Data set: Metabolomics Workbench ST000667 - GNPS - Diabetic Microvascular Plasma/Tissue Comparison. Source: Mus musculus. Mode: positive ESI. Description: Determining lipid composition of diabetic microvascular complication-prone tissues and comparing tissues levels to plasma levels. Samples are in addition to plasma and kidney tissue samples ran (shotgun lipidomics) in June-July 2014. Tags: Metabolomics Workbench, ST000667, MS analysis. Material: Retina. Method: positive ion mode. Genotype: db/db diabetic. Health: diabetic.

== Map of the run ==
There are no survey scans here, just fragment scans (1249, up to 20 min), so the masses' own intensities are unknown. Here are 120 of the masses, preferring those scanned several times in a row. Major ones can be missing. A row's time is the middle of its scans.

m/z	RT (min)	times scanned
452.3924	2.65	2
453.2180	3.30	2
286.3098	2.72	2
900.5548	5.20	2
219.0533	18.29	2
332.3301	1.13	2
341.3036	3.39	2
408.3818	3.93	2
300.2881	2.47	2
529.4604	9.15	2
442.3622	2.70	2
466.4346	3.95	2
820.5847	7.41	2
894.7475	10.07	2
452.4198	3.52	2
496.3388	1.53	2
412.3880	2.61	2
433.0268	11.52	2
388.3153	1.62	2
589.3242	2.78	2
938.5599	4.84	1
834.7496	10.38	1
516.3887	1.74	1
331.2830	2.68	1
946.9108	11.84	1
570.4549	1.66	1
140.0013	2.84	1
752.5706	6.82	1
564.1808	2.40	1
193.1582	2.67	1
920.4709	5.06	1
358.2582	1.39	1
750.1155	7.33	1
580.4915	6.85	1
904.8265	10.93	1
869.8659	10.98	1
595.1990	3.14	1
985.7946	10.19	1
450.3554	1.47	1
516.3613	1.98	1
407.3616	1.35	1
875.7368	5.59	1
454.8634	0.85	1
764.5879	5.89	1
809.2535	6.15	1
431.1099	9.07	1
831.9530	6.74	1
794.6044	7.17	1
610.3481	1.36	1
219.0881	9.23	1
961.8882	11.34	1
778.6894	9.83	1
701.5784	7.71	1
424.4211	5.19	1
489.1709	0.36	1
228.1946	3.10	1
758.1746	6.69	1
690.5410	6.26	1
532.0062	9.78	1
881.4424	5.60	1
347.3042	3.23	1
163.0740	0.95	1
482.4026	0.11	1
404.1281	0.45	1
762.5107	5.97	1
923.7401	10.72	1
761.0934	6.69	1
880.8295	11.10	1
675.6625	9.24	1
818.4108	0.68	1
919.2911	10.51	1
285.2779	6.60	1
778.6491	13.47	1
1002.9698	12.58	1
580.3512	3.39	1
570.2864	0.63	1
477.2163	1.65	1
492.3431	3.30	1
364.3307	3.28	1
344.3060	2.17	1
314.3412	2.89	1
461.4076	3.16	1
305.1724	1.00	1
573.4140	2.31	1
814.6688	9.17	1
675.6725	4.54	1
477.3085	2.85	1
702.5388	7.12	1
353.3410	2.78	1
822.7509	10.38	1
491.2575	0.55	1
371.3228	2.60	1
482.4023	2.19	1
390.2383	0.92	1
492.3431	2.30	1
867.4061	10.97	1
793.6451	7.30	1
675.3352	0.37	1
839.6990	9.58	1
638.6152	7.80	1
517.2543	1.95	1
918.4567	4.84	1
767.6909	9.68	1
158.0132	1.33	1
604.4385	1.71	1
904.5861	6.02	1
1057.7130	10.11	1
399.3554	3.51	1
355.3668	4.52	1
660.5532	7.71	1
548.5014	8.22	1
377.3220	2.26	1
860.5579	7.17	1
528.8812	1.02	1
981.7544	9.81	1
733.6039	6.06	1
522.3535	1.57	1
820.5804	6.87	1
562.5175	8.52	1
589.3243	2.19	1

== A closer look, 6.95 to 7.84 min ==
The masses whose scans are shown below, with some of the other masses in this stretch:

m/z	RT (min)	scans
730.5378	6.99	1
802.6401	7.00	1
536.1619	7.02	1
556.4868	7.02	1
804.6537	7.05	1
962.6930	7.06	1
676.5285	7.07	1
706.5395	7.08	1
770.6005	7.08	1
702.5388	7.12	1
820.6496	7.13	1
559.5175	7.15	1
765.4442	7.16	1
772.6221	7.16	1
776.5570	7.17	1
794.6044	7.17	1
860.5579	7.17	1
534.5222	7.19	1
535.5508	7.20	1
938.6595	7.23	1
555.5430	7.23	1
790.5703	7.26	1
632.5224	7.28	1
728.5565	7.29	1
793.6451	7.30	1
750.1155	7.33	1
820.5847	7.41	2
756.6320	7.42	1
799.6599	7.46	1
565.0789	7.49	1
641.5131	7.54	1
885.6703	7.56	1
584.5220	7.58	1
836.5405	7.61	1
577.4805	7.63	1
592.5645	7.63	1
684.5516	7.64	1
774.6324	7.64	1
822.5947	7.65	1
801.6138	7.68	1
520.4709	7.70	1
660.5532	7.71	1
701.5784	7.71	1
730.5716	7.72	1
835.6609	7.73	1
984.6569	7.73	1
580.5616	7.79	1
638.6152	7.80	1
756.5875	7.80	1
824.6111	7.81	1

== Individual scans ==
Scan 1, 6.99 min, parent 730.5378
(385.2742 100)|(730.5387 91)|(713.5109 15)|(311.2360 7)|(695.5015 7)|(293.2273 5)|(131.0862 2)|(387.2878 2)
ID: diacylglycerol; DG 22:6_22:6; C47H68O5; [M+NH4]+.
Peak formulas, by exact mass:
  293.2273 C22H29+
  311.2360 C22H31O+
  385.2742 C25H37O3+
  695.5015 C47H67O4+ (H2O + NH3 lost)
  713.5109 C47H69O5+ (NH3 lost)
  730.5387 C47H72NO5+ (precursor)

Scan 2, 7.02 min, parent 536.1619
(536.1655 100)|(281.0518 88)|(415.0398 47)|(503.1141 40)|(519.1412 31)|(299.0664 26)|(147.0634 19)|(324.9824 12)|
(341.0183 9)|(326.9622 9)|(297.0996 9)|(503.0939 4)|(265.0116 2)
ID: Likely siloxane background ion.

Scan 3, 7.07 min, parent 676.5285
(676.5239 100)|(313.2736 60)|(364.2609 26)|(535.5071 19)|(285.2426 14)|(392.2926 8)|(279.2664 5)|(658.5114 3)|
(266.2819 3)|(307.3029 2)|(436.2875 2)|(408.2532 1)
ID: Level 3: C37H74NO7P | [M+H]+ | PE O-32:1 or isomer. Class: ether phosphatidylethanolamine.
Peak formulas, by exact mass:
  285.2426 C17H33O3+
  313.2736 C19H37O3+
  364.2609 C18H39NO4P+
  392.2926 C20H43NO4P+
  676.5239 C37H75NO7P+ (precursor)

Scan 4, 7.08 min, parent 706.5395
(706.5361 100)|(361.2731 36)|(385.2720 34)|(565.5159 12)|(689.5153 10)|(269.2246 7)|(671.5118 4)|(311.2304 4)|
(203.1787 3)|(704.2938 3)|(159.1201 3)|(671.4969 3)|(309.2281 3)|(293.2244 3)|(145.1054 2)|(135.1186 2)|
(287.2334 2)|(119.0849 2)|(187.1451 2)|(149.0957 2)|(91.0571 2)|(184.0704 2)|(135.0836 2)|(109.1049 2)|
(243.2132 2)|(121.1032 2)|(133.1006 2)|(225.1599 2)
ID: Level 4: C38H77NO8P+.
Peak formulas, by exact mass:
  119.0849 C9H11+
  133.1006 C10H13+
  149.0957 C10H13O+
  203.1787 C15H23+
  293.2244 C15H34O3P+
  361.2731 C23H37O3+
  689.5153 C38H74O8P+ (NH3 lost)
  706.5361 C38H77NO8P+ (precursor)

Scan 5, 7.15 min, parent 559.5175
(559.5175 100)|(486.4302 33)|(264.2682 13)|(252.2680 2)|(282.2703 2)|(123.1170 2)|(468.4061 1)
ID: Formula only (level 4): C36H66N2O2, [M+H]+.
Peak formulas, by exact mass:
  123.1170 C9H15+
  252.2680 C17H34N+
  264.2682 C18H34N+
  486.4302 C32H56NO2+ (C4H11N lost)
  559.5175 C36H67N2O2+ (precursor)

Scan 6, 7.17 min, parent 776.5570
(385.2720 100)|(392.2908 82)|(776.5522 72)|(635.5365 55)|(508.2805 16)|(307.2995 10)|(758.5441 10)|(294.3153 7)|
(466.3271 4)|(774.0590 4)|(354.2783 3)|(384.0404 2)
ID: Level 3: C45H78NO7P | [M+H]+ | PE O-40:7 or isomer. (ether phosphatidylethanolamine).
Peak formulas, by exact mass:
  294.3153 C20H40N+
  307.2995 C21H39O+
  392.2908 C20H43NO4P+
  466.3271 C23H49NO6P+
  508.2805 C27H43NO6P+
  776.5522 C45H79NO7P+ (precursor)

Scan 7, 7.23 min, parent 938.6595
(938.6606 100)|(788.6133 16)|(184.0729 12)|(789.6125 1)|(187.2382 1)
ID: C56H93NO8P+; most likely C56H92NO8P as [M+H]+. No structure assigned.
Peak formulas, by exact mass:
  184.0729 C5H15NO4P+
  938.6606 C56H93NO8P+ (precursor)

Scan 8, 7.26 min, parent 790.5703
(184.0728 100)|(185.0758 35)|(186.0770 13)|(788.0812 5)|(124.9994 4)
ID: Lipid: PC O-38:7 (C46H80NO7P, [M+H]+).
Peak formulas, by exact mass:
  184.0728 C5H15NO4P+

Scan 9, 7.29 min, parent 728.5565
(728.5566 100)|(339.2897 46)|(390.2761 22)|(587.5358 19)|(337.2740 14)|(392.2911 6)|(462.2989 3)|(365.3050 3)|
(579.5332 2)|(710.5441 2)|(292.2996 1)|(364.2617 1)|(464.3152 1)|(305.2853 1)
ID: C41H79NO7P+; most likely C41H78NO7P as [M+H]+. No structure assigned. Class: Glycerophospholipids.
Peak formulas, by exact mass:
  337.2740 C21H37O3+
  339.2897 C21H39O3+
  365.3050 C23H41O3+
  390.2761 C20H41NO4P+
  392.2911 C20H43NO4P+
  462.2989 C23H45NO6P+
  579.5332 C37H71O4+
  728.5566 C41H79NO7P+ (precursor)

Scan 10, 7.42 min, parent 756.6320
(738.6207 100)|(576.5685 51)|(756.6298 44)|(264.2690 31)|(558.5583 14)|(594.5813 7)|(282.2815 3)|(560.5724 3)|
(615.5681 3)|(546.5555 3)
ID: Lipid: HexCer 18:1;O2/20:0 (C44H85NO8, [M+H]+).
Peak formulas, by exact mass:
  264.2690 C18H34N+
  558.5583 C38H72NO+
  594.5813 C38H76NO3+
  738.6207 C44H84NO7+ (H2O lost)
  756.6298 C44H86NO8+ (precursor)

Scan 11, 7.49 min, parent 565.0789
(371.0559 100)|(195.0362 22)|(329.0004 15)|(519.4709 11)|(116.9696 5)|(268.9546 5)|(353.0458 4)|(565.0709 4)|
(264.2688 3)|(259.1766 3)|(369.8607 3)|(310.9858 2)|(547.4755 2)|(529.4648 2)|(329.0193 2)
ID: Tentative formulas, best first: C16H27N2O16P2+ 0.08.

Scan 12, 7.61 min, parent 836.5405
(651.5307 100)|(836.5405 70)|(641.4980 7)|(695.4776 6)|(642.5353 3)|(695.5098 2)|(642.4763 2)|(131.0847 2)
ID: Fragments are those of a phosphatidylserine. Mass fits PS 40:6, C46H78NO10P, as [M+H]+. Sum composition; the individual chains are not resolved.
Peak formulas, by exact mass:
  695.4776 C43H68O5P+
  836.5405 C46H79NO10P+ (precursor)

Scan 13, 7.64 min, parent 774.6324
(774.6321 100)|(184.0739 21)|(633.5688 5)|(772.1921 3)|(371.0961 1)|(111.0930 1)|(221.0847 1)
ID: Level 3: PC O-36:1 | C44H88NO7P | [M+H]+. Sum composition; the individual chains are not resolved.
Peak formulas, by exact mass:
  184.0739 C5H15NO4P+
  774.6321 C44H89NO7P+ (precursor)

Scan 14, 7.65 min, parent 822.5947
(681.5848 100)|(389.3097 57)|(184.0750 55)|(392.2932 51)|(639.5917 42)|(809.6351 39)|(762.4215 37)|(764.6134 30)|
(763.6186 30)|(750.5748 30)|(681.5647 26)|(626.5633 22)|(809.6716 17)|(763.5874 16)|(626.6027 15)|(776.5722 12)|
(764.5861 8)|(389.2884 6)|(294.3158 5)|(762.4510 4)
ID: Level 4: C47H85NO8P+.
Peak formulas, by exact mass:
  184.0750 C12H10NO+
  294.3158 C20H40N+
  389.3097 C28H39N+•
  639.5917 C40H79O5+
  681.5848 C45H77O4+
  763.5874 C45H82NO6P+•
  776.5722 C46H81O7P+•

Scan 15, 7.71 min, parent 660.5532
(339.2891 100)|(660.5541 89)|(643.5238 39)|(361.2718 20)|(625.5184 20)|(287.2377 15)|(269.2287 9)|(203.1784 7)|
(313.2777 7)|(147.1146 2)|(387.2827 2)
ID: Fragments are those of a diacylglycerol. Mass fits DG 18:1_20:4, C41H70O5, as [M+NH4]+.
Peak formulas, by exact mass:
  287.2377 C20H31O+
  339.2891 C21H39O3+
  625.5184 C41H69O4+ (H2O + NH3 lost)
  660.5541 C41H74NO5+ (precursor)

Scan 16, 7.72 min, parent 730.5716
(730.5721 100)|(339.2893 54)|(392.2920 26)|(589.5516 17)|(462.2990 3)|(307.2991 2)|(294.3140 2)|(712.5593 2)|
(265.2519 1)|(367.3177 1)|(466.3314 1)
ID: A weak lead: PE O-36:2, C41H80NO7P, [M+H]+.
Peak formulas, by exact mass:
  307.2991 C21H39O+
  339.2893 C21H39O3+
  392.2920 C20H43NO4P+
  462.2990 C23H45NO6P+
  730.5721 C41H81NO7P+ (precursor)

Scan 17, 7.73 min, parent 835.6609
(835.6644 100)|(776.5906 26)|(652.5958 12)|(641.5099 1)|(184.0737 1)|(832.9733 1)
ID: [M+Na]+ of SM 42:2;O2, C47H93N2O6P.
Peak formulas, by exact mass:
  776.5906 C44H84NNaO6P+ (C3H9N lost)
  835.6644 C47H93N2NaO6P+ (precursor)

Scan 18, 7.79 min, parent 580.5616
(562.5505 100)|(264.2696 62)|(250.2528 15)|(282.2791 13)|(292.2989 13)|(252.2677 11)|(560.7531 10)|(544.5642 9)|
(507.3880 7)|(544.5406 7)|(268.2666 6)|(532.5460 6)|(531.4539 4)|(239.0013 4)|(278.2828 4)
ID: Lipid: Cer 18:1;O2/19:0 (C37H73NO3, [M+H]+).
Peak formulas, by exact mass:
  250.2528 C17H32N+
  252.2677 C17H34N+
  264.2696 C18H34N+
  282.2791 C18H36NO+
  292.2989 C20H38N+
  532.5460 C36H70NO+ (CH4O2 lost)

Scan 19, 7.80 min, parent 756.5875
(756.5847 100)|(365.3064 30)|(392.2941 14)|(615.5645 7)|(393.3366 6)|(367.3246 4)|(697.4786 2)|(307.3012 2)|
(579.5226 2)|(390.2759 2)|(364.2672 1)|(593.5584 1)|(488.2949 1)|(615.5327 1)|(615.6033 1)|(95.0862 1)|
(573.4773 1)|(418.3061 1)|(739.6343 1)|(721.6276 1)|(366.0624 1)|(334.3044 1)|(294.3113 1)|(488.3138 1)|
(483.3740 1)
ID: Level 3: C43H82NO7P | [M+H]+ | PE O-38:3 or isomer. Sum composition; the individual chains are not resolved. (ether phosphatidylethanolamine).
Peak formulas, by exact mass:
  307.3012 C21H39O+
  365.3064 C23H41O3+
  367.3246 C26H41N+•
  390.2759 C20H41NO4P+
  756.5847 C43H83NO7P+ (precursor)

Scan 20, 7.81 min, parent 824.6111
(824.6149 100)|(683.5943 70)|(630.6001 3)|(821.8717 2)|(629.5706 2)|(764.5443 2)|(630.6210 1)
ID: phosphatidylethanolamine; PE 42:4; C47H86NO8P; [M+H]+.
Peak formulas, by exact mass:
  683.5943 C45H79O4+
  824.6149 C47H87NO8P+ (precursor)

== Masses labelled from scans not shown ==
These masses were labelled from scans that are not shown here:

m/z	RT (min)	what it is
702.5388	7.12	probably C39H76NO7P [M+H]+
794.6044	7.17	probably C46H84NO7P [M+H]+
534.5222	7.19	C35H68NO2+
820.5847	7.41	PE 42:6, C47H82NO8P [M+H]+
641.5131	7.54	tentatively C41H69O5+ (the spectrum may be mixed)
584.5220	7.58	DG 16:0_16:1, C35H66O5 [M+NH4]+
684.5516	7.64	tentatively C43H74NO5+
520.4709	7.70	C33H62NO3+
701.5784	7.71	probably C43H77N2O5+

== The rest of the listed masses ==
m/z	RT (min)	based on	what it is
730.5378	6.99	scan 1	DG 22:6_22:6, C47H68O5 [M+NH4]+
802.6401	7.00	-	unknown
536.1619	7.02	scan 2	probably a siloxane background ion
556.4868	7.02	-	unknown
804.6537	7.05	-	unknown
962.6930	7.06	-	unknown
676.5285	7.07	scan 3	tentatively PE O-32:1 or an isomer, C37H74NO7P [M+H]+
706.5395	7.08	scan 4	C38H77NO8P+
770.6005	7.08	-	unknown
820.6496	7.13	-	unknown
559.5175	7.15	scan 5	probably C36H66N2O2 [M+H]+
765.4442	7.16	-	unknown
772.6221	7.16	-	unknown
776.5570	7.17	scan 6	tentatively PE O-40:7 or an isomer, C45H78NO7P [M+H]+
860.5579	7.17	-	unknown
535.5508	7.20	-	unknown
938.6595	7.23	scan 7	probably C56H92NO8P [M+H]+
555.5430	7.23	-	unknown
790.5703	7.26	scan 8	PC O-38:7, C46H80NO7P [M+H]+
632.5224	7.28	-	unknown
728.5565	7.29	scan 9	probably C41H78NO7P [M+H]+
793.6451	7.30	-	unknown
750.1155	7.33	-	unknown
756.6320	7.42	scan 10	HexCer 18:1;O2/20:0, C44H85NO8 [M+H]+
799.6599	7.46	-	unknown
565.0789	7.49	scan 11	unknown
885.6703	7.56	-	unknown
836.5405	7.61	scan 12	PS 40:6, C46H78NO10P [M+H]+
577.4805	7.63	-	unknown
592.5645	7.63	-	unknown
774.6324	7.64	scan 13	PC O-36:1, C44H88NO7P [M+H]+
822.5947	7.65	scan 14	C47H85NO8P+
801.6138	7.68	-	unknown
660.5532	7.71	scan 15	DG 18:1_20:4, C41H70O5 [M+NH4]+
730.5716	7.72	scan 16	tentatively PE O-36:2, C41H80NO7P [M+H]+
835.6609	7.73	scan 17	SM 42:2;O2, C47H93N2O6P [M+Na]+
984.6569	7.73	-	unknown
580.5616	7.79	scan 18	Cer 18:1;O2/19:0, C37H73NO3 [M+H]+
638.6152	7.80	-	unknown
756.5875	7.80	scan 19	tentatively PE O-38:3 or an isomer, C43H82NO7P [M+H]+
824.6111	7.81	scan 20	PE 42:4, C47H86NO8P [M+H]+